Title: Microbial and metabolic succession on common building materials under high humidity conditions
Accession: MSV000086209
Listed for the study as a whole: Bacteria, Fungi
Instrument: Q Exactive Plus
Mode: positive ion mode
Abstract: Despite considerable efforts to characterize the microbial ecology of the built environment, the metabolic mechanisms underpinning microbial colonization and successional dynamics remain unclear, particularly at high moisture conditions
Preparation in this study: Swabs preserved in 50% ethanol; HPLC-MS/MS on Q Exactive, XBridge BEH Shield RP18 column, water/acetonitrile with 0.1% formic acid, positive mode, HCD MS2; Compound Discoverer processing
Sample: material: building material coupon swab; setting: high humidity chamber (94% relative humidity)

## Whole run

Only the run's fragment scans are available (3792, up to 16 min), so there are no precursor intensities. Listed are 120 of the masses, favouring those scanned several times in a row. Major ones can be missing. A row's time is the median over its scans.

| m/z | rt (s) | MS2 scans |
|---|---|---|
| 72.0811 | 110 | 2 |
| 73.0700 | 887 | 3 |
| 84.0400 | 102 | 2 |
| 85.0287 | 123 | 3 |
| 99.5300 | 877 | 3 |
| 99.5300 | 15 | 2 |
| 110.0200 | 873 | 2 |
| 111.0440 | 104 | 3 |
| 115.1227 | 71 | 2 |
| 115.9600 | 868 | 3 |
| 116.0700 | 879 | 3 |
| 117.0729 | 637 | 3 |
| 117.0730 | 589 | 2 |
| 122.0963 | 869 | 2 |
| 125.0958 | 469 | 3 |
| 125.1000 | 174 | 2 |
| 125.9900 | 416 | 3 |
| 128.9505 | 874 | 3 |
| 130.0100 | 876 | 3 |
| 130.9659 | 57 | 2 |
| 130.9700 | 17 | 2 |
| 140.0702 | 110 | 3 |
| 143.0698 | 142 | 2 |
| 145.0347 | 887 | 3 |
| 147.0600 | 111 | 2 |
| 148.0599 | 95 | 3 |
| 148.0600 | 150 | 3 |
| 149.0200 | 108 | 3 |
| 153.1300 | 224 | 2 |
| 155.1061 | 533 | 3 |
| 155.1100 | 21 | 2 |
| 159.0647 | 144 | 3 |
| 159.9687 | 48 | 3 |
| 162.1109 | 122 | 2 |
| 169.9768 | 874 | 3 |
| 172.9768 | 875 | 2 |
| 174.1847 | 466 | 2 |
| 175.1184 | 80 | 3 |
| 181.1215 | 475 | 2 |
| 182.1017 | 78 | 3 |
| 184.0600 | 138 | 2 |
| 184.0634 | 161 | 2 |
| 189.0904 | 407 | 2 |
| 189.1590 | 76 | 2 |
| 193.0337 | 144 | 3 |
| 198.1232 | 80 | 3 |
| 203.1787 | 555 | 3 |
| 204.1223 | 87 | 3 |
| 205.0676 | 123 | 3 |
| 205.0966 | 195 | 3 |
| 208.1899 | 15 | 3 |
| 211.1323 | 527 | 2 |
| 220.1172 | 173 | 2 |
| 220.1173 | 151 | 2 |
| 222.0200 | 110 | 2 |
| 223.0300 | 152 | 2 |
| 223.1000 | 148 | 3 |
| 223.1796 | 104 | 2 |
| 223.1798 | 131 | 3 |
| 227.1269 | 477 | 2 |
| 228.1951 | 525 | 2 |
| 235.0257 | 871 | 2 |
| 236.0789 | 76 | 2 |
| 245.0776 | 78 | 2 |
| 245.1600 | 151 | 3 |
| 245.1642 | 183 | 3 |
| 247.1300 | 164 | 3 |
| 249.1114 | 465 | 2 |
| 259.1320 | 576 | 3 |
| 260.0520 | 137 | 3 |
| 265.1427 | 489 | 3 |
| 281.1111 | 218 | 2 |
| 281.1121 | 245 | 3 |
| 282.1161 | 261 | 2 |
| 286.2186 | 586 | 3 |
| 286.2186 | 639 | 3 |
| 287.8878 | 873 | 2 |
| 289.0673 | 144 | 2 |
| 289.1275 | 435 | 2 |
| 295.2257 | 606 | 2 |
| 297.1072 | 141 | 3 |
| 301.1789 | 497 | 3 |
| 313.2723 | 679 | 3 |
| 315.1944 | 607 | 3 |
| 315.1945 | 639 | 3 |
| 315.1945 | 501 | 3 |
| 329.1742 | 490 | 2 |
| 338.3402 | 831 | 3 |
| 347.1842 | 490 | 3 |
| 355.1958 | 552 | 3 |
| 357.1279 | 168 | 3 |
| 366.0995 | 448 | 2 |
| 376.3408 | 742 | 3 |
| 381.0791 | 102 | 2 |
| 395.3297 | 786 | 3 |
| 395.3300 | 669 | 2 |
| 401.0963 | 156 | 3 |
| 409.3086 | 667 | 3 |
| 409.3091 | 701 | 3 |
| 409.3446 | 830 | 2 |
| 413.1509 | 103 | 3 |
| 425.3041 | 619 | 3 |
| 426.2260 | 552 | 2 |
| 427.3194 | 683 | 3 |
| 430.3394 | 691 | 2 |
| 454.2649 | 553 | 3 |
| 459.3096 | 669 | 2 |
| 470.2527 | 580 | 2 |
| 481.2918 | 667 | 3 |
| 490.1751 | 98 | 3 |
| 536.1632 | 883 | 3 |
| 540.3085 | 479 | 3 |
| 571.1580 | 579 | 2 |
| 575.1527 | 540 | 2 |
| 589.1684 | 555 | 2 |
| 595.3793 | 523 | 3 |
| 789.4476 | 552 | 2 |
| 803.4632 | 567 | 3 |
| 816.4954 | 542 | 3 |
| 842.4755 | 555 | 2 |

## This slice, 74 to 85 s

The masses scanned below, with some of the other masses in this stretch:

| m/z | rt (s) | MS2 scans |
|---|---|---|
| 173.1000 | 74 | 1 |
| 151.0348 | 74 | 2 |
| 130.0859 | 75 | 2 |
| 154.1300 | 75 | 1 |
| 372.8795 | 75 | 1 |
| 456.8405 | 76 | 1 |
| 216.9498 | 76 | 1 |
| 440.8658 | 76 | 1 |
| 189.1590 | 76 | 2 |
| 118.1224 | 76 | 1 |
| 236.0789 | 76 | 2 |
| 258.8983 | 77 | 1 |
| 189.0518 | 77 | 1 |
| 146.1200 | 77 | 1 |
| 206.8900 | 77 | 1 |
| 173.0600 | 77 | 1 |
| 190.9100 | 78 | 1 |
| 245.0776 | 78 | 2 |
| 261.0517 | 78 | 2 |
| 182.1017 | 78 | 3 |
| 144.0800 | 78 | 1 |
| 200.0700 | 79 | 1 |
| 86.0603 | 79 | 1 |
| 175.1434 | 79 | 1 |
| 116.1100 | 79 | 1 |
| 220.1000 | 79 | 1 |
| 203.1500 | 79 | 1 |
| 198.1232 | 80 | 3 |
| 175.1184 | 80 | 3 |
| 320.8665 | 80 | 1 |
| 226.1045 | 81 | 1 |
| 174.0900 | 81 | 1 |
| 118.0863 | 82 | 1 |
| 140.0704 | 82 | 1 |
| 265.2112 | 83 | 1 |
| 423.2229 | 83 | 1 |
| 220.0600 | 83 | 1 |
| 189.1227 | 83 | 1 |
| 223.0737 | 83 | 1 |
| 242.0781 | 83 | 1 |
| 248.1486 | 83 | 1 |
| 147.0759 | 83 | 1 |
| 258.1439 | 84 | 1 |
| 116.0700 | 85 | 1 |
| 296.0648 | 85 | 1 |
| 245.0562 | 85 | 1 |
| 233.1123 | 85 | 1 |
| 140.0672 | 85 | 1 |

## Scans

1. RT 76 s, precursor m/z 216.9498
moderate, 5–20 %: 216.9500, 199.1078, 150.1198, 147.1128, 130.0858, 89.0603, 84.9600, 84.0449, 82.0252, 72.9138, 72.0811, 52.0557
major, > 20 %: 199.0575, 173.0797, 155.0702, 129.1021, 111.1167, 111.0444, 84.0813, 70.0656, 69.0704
Not annotated.

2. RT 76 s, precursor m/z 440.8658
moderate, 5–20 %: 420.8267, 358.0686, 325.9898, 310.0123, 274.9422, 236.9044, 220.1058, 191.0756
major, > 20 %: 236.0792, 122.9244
Reads as inorganic or metal-containing ion.

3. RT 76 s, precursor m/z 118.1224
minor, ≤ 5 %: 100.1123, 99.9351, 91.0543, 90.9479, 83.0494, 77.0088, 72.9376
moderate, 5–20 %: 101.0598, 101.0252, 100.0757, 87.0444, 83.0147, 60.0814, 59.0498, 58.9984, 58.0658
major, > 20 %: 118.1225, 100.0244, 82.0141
Composition C6H16NO+; not identified further. Much of the strong signal is not assigned to this ion.

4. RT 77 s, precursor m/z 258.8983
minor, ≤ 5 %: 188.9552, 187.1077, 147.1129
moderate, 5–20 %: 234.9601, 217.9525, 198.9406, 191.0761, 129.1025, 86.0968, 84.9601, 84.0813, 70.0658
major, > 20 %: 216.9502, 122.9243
Reads as inorganic or metal-containing ion.

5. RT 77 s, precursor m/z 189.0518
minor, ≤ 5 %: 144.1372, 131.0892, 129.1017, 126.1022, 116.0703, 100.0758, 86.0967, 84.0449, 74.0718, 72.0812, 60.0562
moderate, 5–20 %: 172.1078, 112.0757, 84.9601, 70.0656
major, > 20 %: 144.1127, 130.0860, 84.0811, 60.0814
Not annotated.

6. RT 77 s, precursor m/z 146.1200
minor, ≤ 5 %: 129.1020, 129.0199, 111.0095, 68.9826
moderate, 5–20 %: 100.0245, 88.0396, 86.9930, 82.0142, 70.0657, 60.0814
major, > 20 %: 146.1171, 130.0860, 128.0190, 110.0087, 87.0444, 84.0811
Composition C7H16NO2+; not identified further.
Assigned peaks: 146.1171 = precursor; 130.0860 = C6H12NO2+ (loss of CH4); 88.0396 = C3H6NO2+ (loss of C4H10); 87.0444 = C4H7O2+ (loss of C3H9N); 84.0811 = C5H10N+ (loss of C2H6O2); 70.0657 = C4H8N+ (loss of C3H8O2); 60.0814 = C3H10N+ (loss of C4H6O2)

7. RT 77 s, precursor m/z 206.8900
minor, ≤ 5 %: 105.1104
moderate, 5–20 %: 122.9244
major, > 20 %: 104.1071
Reads as inorganic or metal-containing ion. This scan alone may not settle the call.

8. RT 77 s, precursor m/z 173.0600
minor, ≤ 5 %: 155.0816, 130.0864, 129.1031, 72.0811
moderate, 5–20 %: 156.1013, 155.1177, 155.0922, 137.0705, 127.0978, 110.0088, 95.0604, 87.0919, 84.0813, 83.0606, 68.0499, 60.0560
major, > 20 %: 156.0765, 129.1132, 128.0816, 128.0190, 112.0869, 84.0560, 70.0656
By mass alone: 128.0816 C5H10N3O+, 112.0869 C5H10N3+, 95.0604 C5H7N2+, 84.0813 C5H10N+, 83.0606 C4H7N2+, 70.0656 C4H8N+, 68.0499 C4H6N+. Often a marker: 70.0656 (proline immonium); isomers are possible.

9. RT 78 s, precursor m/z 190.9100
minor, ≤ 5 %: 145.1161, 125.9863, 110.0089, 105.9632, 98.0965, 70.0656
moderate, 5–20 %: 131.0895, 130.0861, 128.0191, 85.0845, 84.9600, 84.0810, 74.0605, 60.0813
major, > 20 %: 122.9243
Unknown.

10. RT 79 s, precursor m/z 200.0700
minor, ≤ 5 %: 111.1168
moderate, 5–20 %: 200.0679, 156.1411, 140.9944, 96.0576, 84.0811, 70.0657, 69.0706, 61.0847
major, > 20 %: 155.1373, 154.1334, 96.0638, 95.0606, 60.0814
By mass alone: 95.0606 C5H7N2+, 70.0657 C4H8N+.

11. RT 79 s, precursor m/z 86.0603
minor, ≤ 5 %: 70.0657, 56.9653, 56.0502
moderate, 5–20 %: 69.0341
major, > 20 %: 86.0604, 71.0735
Precursor loses NH3 to 69.0341, CH2O to 56.0502. By mass alone: 70.0657 C4H8N+, 69.0341 C4H5O+.

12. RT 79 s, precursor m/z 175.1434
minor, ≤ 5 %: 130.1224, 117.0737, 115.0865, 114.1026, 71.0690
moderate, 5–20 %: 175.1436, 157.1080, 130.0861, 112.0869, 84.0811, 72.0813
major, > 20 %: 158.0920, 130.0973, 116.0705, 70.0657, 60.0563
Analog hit: a known compound | CC(C)CC(NCCCCN)C(=O)O | [M+H]+ | delta -28.0313 | -C2H4. Likely C8H18N2O2, observed as [M+H]+. The formula is firmer than the structure.
Assigned peaks: 175.1436 = precursor; 116.0705 = C5H10NO2+ (loss of C3H9N); 115.0865 = C5H11N2O+ (loss of C3H8O); 72.0813 = C4H10N+; 70.0657 = C4H8N+

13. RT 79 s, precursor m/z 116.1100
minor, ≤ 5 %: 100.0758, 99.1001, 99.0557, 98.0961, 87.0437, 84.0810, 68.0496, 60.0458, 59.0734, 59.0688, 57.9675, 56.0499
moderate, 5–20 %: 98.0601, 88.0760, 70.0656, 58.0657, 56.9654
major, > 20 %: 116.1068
No annotation.

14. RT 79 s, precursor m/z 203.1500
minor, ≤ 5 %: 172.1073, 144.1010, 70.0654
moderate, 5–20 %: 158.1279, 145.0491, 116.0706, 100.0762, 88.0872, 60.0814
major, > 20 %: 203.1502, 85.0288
C8H19N4O2+; most likely C8H18N4O2 as [M+H]+. No structure assigned.
Assigned peaks: 203.1502 = precursor; 158.1279 = C7H16N3O+ (loss of CH3NO); 116.0706 = C5H10NO2+ (loss of C3H9N3); 100.0762 = C5H10NO+; 88.0872 = C3H10N3+; 85.0288 = C4H5O2+; 70.0654 = C4H8N+; 60.0814 = C3H10N+
Possible structures for C8H18N4O2 [M+H]+ (probability): Symmetric dimethylarginine, CN=C(NC)NCCCC(N)C(=O)O (21%); not listed (79%)

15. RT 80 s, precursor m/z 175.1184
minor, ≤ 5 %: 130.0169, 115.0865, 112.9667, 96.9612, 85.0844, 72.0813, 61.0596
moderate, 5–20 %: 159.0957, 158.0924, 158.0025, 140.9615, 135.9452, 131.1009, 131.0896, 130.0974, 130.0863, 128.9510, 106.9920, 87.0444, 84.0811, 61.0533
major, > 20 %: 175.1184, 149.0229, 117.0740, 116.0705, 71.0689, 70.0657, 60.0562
Composition C6H15N4O2+; not identified further.
Assigned peaks: 175.1184 = precursor; 158.0924 = C6H12N3O2+ (loss of NH3); 130.0974 = C5H12N3O+ (loss of CH3NO); 116.0705 = C5H10NO2+ (loss of CH5N3); 115.0865 = C5H11N2O+ (loss of CH4N2O); 87.0444 = C4H7O2+ (loss of C2H8N4); 84.0811 = C5H10N+ (loss of CH5N3O2); 72.0813 = C4H10N+; 70.0657 = C4H8N+

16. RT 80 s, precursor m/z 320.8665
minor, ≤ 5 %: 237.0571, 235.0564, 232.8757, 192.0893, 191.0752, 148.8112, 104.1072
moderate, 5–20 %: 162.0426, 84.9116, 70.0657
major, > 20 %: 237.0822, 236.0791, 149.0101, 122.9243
Reads as inorganic or metal-containing ion. This scan alone may not settle the call.

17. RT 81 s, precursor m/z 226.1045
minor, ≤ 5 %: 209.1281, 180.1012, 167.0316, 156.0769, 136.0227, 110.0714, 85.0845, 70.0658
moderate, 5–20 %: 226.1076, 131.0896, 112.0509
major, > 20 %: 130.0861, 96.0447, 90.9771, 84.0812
C9H17NNaO4+; most likely C9H17NO4 as [M+Na]+. No structure assigned. This ion alone may not settle the call.
Assigned peaks: 130.0861 = C6H12NO2+ (loss of C3H5NaO2); 96.0447 = C5H6NO+; 84.0812 = C5H10N+

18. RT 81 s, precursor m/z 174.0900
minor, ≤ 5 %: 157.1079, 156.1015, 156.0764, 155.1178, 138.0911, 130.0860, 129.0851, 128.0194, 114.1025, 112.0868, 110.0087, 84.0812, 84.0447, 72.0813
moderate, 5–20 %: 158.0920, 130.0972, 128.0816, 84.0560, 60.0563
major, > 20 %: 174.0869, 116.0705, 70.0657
By mass alone: 84.0812 C5H10N+, 72.0813 C4H10N+, 70.0657 C4H8N+. Often a marker: 84.0812 (lysine or pipecolate immonium), 70.0657 (proline immonium); isomers are possible.

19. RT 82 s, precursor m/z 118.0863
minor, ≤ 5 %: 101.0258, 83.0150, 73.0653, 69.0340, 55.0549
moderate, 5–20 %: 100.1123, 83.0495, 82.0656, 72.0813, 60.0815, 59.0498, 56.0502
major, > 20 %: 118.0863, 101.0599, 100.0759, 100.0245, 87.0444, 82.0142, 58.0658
Composition C5H12NO2+; not identified further.
Assigned peaks: 118.0863 = precursor; 101.0599 = C5H9O2+ (loss of NH3); 100.0759 = C5H10NO+ (loss of H2O); 87.0444 = C4H7O2+ (loss of CH5N); 83.0495 = C5H7O+ (loss of H2O + NH3); 82.0656 = C5H8N+ (loss of 2 H2O); 72.0813 = C4H10N+ (loss of CH2O2); 60.0815 = C3H10N+ (loss of C2H2O2); 59.0498 = C3H7O+ (loss of C2H5NO); 58.0658 = C3H8N+ (loss of C2H4O2); 56.0502 = C3H6N+ (loss of C2H6O2); 55.0549 = C4H7+ (loss of CH5NO2)

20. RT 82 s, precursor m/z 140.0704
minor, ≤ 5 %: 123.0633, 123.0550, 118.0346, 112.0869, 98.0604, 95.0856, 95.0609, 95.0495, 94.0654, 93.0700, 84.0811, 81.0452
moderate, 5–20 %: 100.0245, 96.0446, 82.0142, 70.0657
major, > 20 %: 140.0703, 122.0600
Composition C7H10NO2+; not identified further.
Assigned peaks: 140.0703 = precursor; 122.0600 = C7H8NO+ (loss of H2O); 96.0446 = C5H6NO+ (loss of C2H4O); 94.0654 = C6H8N+ (loss of CH2O2); 70.0657 = C4H8N+ (loss of C3H2O2)
Possible structures for C7H9NO2 [M+H]+ (probability): 1-(2-hydroxyethyl)pyridin-4-one, O=c1ccn(CCO)cc1 (16%); not listed (84%)

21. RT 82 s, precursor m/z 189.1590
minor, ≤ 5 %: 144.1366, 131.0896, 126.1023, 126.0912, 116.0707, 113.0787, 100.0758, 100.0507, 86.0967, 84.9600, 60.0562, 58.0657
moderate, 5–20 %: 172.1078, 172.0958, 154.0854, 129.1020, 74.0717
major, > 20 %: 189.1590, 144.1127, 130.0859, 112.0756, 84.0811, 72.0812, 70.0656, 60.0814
Composition C9H21N2O2+; not identified further.
Assigned peaks: 189.1590 = precursor; 130.0859 = C6H12NO2+ (loss of C3H9N); 129.1020 = C6H13N2O+ (loss of C3H8O); 116.0707 = C5H10NO2+ (loss of C4H11N); 112.0756 = C6H10NO+; 84.0811 = C5H10N+; 72.0812 = C4H10N+; 70.0656 = C4H8N+; 60.0814 = C3H10N+
Possible structures for C9H20N2O2 [M]+ (probability): Nepsilon,nepsilon,nepsilon-trimethyllysine, C[N+](C)(C)CCCCC(N)C(=O)[O-] (10%); not listed (90%)

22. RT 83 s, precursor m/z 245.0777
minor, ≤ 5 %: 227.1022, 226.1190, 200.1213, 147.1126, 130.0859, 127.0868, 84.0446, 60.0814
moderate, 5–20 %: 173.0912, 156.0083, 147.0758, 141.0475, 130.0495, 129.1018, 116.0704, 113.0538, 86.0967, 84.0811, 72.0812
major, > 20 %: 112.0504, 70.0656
By mass alone: 173.0912 C7H13N2O3+, 147.0758 C5H11N2O3+, 130.0495 C5H8NO3+, 116.0704 C5H10NO2+, 86.0967 C5H12N+, 84.0811 C5H10N+, 72.0812 C4H10N+, 70.0656 C4H8N+. Often a marker: 70.0656 (proline immonium); isomers are possible.

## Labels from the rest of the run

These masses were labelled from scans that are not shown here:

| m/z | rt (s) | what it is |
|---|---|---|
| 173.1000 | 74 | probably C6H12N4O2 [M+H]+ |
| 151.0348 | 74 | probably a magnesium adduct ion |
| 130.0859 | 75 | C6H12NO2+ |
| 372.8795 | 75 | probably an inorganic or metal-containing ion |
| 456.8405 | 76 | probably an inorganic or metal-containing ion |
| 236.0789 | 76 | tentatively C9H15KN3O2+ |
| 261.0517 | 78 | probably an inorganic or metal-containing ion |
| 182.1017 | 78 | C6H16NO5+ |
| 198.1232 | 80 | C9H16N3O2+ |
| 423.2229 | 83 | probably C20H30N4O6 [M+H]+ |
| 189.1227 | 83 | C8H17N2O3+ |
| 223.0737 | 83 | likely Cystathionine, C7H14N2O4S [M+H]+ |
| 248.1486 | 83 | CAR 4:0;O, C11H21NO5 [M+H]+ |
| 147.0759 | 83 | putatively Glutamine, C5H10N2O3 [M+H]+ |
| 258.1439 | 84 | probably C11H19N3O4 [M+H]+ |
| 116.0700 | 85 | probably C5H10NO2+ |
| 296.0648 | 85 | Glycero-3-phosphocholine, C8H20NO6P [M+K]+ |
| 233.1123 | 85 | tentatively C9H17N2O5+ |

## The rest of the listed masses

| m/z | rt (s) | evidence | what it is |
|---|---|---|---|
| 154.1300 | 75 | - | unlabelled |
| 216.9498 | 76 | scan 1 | unlabelled |
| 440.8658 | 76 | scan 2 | probably an inorganic or metal-containing ion |
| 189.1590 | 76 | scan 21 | C9H21N2O2+ |
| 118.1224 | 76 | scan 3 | probably C6H16NO+ (the spectrum may be mixed) |
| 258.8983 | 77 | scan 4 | probably an inorganic or metal-containing ion |
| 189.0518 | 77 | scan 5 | unlabelled |
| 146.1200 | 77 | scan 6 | C7H16NO2+ |
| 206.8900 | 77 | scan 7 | probably an inorganic or metal-containing ion |
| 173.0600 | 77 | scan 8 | unlabelled |
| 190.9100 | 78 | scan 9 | unlabelled |
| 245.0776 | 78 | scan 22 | unlabelled |
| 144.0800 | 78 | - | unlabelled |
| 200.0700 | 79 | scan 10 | unlabelled |
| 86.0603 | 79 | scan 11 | unlabelled |
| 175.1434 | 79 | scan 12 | probably C8H18N2O2 [M+H]+ |
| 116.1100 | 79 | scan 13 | unlabelled |
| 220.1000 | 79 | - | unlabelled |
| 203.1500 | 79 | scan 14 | probably C8H18N4O2 [M+H]+ |
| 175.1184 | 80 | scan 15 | C6H15N4O2+ |
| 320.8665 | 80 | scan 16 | probably an inorganic or metal-containing ion |
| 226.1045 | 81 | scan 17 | probably C9H17NO4 [M+Na]+ |
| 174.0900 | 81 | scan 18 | unlabelled |
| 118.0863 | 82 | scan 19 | C5H12NO2+ |
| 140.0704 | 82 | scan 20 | C7H10NO2+ |
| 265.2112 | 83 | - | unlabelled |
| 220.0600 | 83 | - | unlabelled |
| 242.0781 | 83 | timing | probably [M+K]+ of the molecule that gives 226.1045 (C9H17NO4) |
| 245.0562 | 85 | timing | probably [M+Na]+ of the molecule that gives 223.0737 (likely Cystathionine) |
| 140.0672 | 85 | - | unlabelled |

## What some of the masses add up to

- At 81 s, 2 masses probably come from one molecule, C9H17NO4: 226.1045 [M+Na]+ and 242.0781 [M+K]+.
- At 83 s, 2 masses probably come from one molecule, likely Cystathionine (C7H14N2O4S): 223.0737 [M+H]+ and 245.0562 [M+Na]+.